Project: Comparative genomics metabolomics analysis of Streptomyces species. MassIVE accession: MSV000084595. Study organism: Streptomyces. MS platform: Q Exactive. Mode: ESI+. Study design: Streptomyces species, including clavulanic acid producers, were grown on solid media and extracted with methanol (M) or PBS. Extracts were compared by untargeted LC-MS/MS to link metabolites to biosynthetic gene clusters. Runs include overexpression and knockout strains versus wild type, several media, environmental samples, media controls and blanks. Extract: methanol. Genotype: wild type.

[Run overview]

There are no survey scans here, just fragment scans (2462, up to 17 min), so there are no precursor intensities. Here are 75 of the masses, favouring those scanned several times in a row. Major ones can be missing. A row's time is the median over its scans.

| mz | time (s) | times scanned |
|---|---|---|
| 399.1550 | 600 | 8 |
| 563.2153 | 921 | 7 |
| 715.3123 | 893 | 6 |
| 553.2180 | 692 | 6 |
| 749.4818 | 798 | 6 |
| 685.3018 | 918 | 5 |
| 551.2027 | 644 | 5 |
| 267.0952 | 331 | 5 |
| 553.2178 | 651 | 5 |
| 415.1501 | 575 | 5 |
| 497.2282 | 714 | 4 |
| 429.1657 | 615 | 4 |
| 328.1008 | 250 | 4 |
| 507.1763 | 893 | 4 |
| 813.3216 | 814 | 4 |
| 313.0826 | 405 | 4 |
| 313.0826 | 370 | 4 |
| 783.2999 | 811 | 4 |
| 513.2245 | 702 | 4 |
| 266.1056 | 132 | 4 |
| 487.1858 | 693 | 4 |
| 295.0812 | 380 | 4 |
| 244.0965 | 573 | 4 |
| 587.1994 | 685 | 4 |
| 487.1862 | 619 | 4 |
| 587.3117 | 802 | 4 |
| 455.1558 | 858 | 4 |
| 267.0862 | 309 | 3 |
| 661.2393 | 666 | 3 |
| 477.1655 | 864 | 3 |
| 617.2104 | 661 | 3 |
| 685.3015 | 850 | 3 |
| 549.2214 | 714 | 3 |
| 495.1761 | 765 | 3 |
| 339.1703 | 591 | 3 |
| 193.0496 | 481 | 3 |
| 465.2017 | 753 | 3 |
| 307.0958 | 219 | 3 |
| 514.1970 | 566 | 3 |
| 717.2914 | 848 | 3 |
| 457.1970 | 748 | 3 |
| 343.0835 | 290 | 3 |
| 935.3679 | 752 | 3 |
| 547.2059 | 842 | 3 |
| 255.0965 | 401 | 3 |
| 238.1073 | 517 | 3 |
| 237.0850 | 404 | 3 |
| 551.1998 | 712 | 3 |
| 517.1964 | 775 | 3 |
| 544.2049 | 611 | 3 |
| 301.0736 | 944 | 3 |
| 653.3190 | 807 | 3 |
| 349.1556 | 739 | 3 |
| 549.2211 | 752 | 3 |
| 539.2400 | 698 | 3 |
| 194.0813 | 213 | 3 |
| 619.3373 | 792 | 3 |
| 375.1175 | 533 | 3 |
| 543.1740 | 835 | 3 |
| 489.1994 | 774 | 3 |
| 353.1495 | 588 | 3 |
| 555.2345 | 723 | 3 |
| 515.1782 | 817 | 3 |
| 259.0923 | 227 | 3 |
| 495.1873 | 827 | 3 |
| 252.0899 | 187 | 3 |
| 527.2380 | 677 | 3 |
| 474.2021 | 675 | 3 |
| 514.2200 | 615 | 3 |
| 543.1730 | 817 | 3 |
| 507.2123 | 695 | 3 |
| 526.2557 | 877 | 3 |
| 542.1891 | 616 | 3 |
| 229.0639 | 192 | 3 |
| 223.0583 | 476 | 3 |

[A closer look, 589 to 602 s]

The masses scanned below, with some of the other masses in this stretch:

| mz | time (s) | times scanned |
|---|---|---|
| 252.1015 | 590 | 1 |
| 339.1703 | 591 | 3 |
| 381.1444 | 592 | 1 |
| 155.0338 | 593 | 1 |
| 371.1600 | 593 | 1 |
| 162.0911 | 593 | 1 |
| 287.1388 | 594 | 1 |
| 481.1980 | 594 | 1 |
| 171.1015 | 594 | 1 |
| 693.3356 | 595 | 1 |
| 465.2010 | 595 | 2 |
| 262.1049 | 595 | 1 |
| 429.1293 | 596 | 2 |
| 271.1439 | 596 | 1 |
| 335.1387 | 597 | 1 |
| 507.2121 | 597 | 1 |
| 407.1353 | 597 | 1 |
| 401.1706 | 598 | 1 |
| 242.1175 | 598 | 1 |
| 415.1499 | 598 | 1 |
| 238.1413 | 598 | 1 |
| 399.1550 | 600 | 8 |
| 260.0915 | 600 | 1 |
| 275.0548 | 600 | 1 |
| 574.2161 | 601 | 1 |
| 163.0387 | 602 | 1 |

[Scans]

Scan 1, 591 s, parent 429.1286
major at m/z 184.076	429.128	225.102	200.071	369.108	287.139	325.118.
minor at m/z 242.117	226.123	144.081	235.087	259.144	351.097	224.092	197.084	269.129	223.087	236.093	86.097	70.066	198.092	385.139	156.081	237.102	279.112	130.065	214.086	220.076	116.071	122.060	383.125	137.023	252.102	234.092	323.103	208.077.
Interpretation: Neutral losses: C2H4O2 to 369.108. Ranked ion formulas (unconfirmed): C21H21N2O8+, score 0.77. If right, neutral C21H20N2O8, [M+H]+. Under C21H21N2O8+: peaks explained: 385.139 C20H21N2O6+, 383.125 C20H19N2O6+, 369.108 C19H17N2O6+, 325.118 C18H17N2O4+, 323.103 C18H15N2O4+, 269.129 C16H17N2O2+, 252.102 C16H14NO2+, 242.117 C15H16NO2+, 237.102 C15H13N2O+, 236.093 C12H14NO4+, 235.087 C15H11N2O+, 234.092 C16H12NO+, 226.123 C15H16NO+, 225.102 C14H13N2O+, 224.092 C11H14NO4+, 223.087 C14H11N2O+, 220.076 C15H10NO+, 214.086 C13H12NO2+, 208.077 C14H10NO+, 200.071 C12H10NO2+, 198.092 C13H12NO+, 184.076 C12H10NO+, 156.081 C11H10N+, 144.081 C10H10N+, 137.023 C7H5O3+, 130.065 C9H8N+, 122.060 C7H8NO+, 116.071 C5H10NO2+, 86.097 C5H12N+, 70.066 C4H8N+.

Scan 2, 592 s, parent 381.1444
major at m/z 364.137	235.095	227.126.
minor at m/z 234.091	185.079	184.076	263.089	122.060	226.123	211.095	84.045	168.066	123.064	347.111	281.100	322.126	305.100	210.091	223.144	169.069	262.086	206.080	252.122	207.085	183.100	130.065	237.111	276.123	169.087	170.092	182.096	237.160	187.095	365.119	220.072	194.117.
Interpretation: Low-mass fragments fit 168.066 C8H10NO3+, 122.060 C7H8NO+, 84.045 C4H6NO+.

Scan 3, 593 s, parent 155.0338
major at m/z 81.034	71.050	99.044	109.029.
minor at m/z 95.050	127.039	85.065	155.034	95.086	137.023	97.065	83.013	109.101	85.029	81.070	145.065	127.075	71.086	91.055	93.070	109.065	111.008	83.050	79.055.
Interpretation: [M+H]+ of C7H6O4; probably patulin, O=C1C=C2C(=CCOC2O)O1 or a near isomer. Estimated probability 0.75.
Structure candidates for C7H6O4 [M+H]+, most likely first: patulin, O=C1C=C2C(=CCOC2O)O1 (0.49); neopatulin, O=C1C=C2COC(O)C=C2O1 (0.06); other (0.45)
Fragment ions: 71.050 = C4H7O+ (C3O3 lost); 81.034 = C5H5O+ (C2H2O3 lost); 83.013 = C4H3O2+ (C3H4O2 lost); 85.029 = C4H5O2+ (C3H2O2 lost); 99.044 = C5H7O2+ (C2O2 lost); 109.029 = C6H5O2+ (CH2O2 lost); 127.039 = C6H7O3+ (CO lost); 137.023 = C7H5O3+ (H2O lost); 155.034 = precursor

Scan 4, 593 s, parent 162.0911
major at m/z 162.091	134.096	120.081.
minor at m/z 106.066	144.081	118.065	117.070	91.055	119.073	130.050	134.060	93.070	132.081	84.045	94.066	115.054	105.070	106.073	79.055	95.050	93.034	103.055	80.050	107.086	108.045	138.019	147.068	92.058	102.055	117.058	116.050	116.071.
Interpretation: The ion is C10H12NO+. Estimated probability 1.00.
Fragment ions: 79.055 = C6H7+ (C4H5NO lost); 84.045 = C4H6NO+ (C6H6 lost); 91.055 = C7H7+ (C3H5NO lost); 93.034 = C6H5O+ (C4H7N lost); 93.070 = C7H9+ (C3H3NO lost); 94.066 = C6H8N+ (C4H4O lost); 95.050 = C6H7O+ (C4H5N lost); 103.055 = C8H7+ (C2H5NO lost); 105.070 = C8H9+ (C2H3NO lost); 106.066 = C7H8N+ (C3H4O lost); 115.054 = C9H7+ (CH5NO lost); 117.070 = C9H9+ (CH3NO lost); 118.065 = C8H8N+ (C2H4O lost); 119.073 = C8H9N+•; 120.081 = C8H10N+ (C2H2O lost); 132.081 = C9H10N+ (CH2O lost); 134.060 = C8H8NO+ (C2H4 lost); 134.096 = C9H12N+ (CO lost); 144.081 = C10H10N+ (H2O lost); 162.091 = precursor

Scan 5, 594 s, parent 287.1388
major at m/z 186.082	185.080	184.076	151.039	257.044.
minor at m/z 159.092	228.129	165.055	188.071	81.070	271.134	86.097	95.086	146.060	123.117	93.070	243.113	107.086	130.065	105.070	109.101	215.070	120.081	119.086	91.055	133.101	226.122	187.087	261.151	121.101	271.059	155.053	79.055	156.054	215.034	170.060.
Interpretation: Low-mass fragments fit 159.092 C10H11N2+, 151.039 C8H7O3+, 146.060 C9H8NO+, 133.101 C10H13+, 130.065 C9H8N+, 123.117 C9H15+, 121.101 C9H13+, 120.081 C8H10N+, 119.086 C9H11+, 109.101 C8H13+, 107.086 C8H11+, 105.070 C8H9+, 95.086 C7H11+, 93.070 C7H9+, 91.055 C7H7+, 86.097 C5H12N+, 81.070 C6H9+. Possible markers: 159.092 (tryptophan immonium).

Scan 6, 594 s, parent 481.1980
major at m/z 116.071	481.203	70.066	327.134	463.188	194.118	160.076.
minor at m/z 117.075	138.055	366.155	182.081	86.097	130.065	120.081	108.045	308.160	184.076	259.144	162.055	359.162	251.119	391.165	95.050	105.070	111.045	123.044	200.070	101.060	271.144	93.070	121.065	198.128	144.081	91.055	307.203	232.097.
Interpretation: Neutral losses: H2O to 463.188. Low-mass fragments fit 160.076 C10H10NO+, 144.081 C10H10N+, 138.055 C7H8NO2+, 130.065 C9H8N+, 123.044 C7H7O2+, 121.065 C8H9O+, 120.081 C8H10N+, 116.071 C5H10NO2+, 111.045 C6H7O2+, 108.045 C6H6NO+, 105.070 C8H9+, 93.070 C7H9+, 91.055 C7H7+, 86.097 C5H12N+. Possible markers: 130.065 (indole methylene), 120.081 (phenylalanine immonium).

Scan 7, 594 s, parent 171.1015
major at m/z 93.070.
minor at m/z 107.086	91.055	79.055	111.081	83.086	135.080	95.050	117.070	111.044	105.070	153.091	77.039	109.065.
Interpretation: The ion is C9H15O3+. Estimated probability 1.00.
Fragment ions: 79.055 = C6H7+ (C3H8O3 lost); 83.086 = C6H11+ (C3H4O3 lost); 91.055 = C7H7+; 93.070 = C7H9+ (C2H6O3 lost); 95.050 = C6H7O+ (C3H8O2 lost); 107.086 = C8H11+ (CH2O2 + H2O lost); 111.081 = C7H11O+ (C2H4O2 lost); 135.080 = C9H11O+ (2 H2O lost)

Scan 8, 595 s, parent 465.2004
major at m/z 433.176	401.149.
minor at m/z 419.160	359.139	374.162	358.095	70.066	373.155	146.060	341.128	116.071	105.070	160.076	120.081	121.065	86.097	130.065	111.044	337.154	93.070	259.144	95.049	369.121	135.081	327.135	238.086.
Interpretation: Neutral losses: CH4O to 433.176, C2H6O to 419.160.

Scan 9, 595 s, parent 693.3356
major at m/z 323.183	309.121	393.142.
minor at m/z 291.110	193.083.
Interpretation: Ranked ion formulas (unconfirmed): C36H50N2NaO10+, score 0.10.

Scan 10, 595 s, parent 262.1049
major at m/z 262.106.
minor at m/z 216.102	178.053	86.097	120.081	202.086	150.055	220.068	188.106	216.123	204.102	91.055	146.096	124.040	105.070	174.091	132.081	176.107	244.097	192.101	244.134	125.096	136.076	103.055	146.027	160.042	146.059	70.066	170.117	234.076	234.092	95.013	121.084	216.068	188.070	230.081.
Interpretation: Best ion formula, uncertain: C12H17NNaO4+. Another ion of the same compound would help confirm this. Estimated probability 0.83.
Fragment ions: 70.066 = C4H8N+ (C8H9NaO4 lost); 86.097 = C5H12N+ (C7H5NaO4 lost); 91.055 = C7H7+ (C5H10NNaO4 lost); 95.013 = C5H3O2+ (C7H14NNaO2 lost); 103.055 = C8H7+ (C4H10NNaO4 lost); 105.070 = C8H9+ (C4H8NNaO4 lost); 120.081 = C8H10N+ (C4H7NaO4 lost); 124.040 = C6H6NO2+ (C6H11NaO2 lost); 125.096 = C8H13O+ (C4H4NNaO3 lost); 132.081 = C9H10N+ (C3H7NaO4 lost); 136.076 = C8H10NO+ (C4H7NaO3 lost); 146.059 = C9H8NO+; 146.096 = C10H12N+ (C2H5NaO4 lost); 150.055 = C8H8NO2+ (C4H9NaO2 lost); 170.117 = C9H16NO2+ (C3HNaO2 lost); 174.091 = C11H12NO+; 176.107 = C11H14NO+ (CH3NaO3 lost); 188.070 = C11H10NO2+; 188.106 = C10H15NNaO+ (C2H2O3 lost); 192.101 = C9H15NNaO2+ (C3H2O2 lost); 202.086 = C12H12NO2+; 204.102 = C12H14NO2+; 262.106 = precursor

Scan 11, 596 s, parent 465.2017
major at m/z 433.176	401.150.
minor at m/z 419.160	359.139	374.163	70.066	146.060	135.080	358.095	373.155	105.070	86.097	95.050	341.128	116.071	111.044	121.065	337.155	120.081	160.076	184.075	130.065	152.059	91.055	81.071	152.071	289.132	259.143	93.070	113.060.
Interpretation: Neutral losses: CH4O to 433.176, C2H6O to 419.160. Ranked ion formulas (unconfirmed): C26H29N2O6+, score 0.64; C18H33N4O8S+, score 0.11. If right, neutral C26H28N2O6, [M+H]+. Under C26H29N2O6+: fragment formulas: 433.176 C25H25N2O5+, 419.160 C24H23N2O5+, 401.150 C24H21N2O4+, 373.155 C23H21N2O3+, 359.139 C22H19N2O3+, 146.060 C9H8NO+, 135.080 C9H11O+, 105.070 C8H9+, 70.066 C4H8N+.

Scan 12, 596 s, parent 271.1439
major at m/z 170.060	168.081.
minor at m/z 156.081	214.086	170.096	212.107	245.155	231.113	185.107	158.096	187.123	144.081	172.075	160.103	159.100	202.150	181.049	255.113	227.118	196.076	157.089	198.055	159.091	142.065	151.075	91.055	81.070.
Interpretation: Ranked ion formulas (unconfirmed): C16H19N2O2+, score 0.72. If right, neutral C16H18N2O2, [M+H]+. Under C16H19N2O2+: assigned ions: 231.113 C13H15N2O2+, 214.086 C13H12NO2+, 212.107 C14H14NO+, 187.123 C12H15N2+, 185.107 C12H13N2+, 172.075 C11H10NO+, 170.096 C12H12N+, 170.060 C11H8NO+, 168.081 C12H10N+, 158.096 C11H12N+, 156.081 C11H10N+, 144.081 C10H10N+.

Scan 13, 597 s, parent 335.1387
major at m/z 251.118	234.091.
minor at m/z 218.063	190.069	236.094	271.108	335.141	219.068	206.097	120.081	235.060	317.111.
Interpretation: Ion C20H19N2O3+, likely [M+H]+ of C20H18N2O3; structure open. Estimated probability 0.73.
Fragment ions: 234.091 = C16H12NO+ (C4H7NO2 lost); 251.118 = C16H15N2O+ (C4H4O2 lost); 271.108 = C15H15N2O3+ (C5H4 lost); 335.141 = precursor

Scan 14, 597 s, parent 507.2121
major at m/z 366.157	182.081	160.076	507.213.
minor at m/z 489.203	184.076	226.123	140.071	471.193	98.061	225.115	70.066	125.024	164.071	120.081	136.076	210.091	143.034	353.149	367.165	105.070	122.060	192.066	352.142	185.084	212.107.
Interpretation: Neutral losses: H2O to 489.203. Ranked ion formulas (unconfirmed): C28H31N2O7+, score 0.88. If right, neutral C28H30N2O7, [M+H]+. Under C28H31N2O7+: assigned ions: 489.203 C28H29N2O6+, 471.193 C28H27N2O5+, 226.123 C15H16NO+, 184.076 C12H10NO+, 182.081 C9H12NO3+, 160.076 C10H10NO+, 140.071 C7H10NO2+, 98.061 C5H8NO+.

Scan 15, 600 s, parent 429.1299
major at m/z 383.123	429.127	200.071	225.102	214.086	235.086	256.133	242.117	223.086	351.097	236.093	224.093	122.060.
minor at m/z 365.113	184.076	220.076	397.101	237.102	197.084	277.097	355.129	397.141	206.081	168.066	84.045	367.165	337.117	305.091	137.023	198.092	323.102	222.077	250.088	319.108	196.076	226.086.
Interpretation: Low-mass fragments fit 168.066 C8H10NO3+, 122.060 C7H8NO+, 84.045 C4H6NO+.

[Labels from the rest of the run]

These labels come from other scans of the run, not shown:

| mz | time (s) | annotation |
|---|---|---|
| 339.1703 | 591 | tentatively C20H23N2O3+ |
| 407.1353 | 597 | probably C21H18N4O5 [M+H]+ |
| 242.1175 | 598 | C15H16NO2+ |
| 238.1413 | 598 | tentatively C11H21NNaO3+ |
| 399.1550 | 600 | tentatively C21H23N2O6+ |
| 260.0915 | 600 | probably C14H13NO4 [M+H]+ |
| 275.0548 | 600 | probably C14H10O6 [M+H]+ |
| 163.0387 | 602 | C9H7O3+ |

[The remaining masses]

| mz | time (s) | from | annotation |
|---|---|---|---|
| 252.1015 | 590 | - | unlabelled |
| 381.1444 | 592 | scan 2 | unlabelled |
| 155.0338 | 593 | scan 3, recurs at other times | likely patulin or an isomer, C7H6O4 [M+H]+ (perhaps background, or a peak's tail) |
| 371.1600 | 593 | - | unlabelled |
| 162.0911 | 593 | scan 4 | C10H12NO+ |
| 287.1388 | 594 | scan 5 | unlabelled |
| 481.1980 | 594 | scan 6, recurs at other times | unlabelled (perhaps background, or a peak's tail) |
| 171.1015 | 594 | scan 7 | C9H15O3+ |
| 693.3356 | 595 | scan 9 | unlabelled |
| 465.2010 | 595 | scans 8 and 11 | unlabelled |
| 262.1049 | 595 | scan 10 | tentatively C12H17NNaO4+ |
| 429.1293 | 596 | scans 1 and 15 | unlabelled |
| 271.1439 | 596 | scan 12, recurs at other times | unlabelled (perhaps background, or a peak's tail) |
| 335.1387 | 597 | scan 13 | probably C20H18N2O3 [M+H]+ |
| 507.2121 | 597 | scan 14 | unlabelled |
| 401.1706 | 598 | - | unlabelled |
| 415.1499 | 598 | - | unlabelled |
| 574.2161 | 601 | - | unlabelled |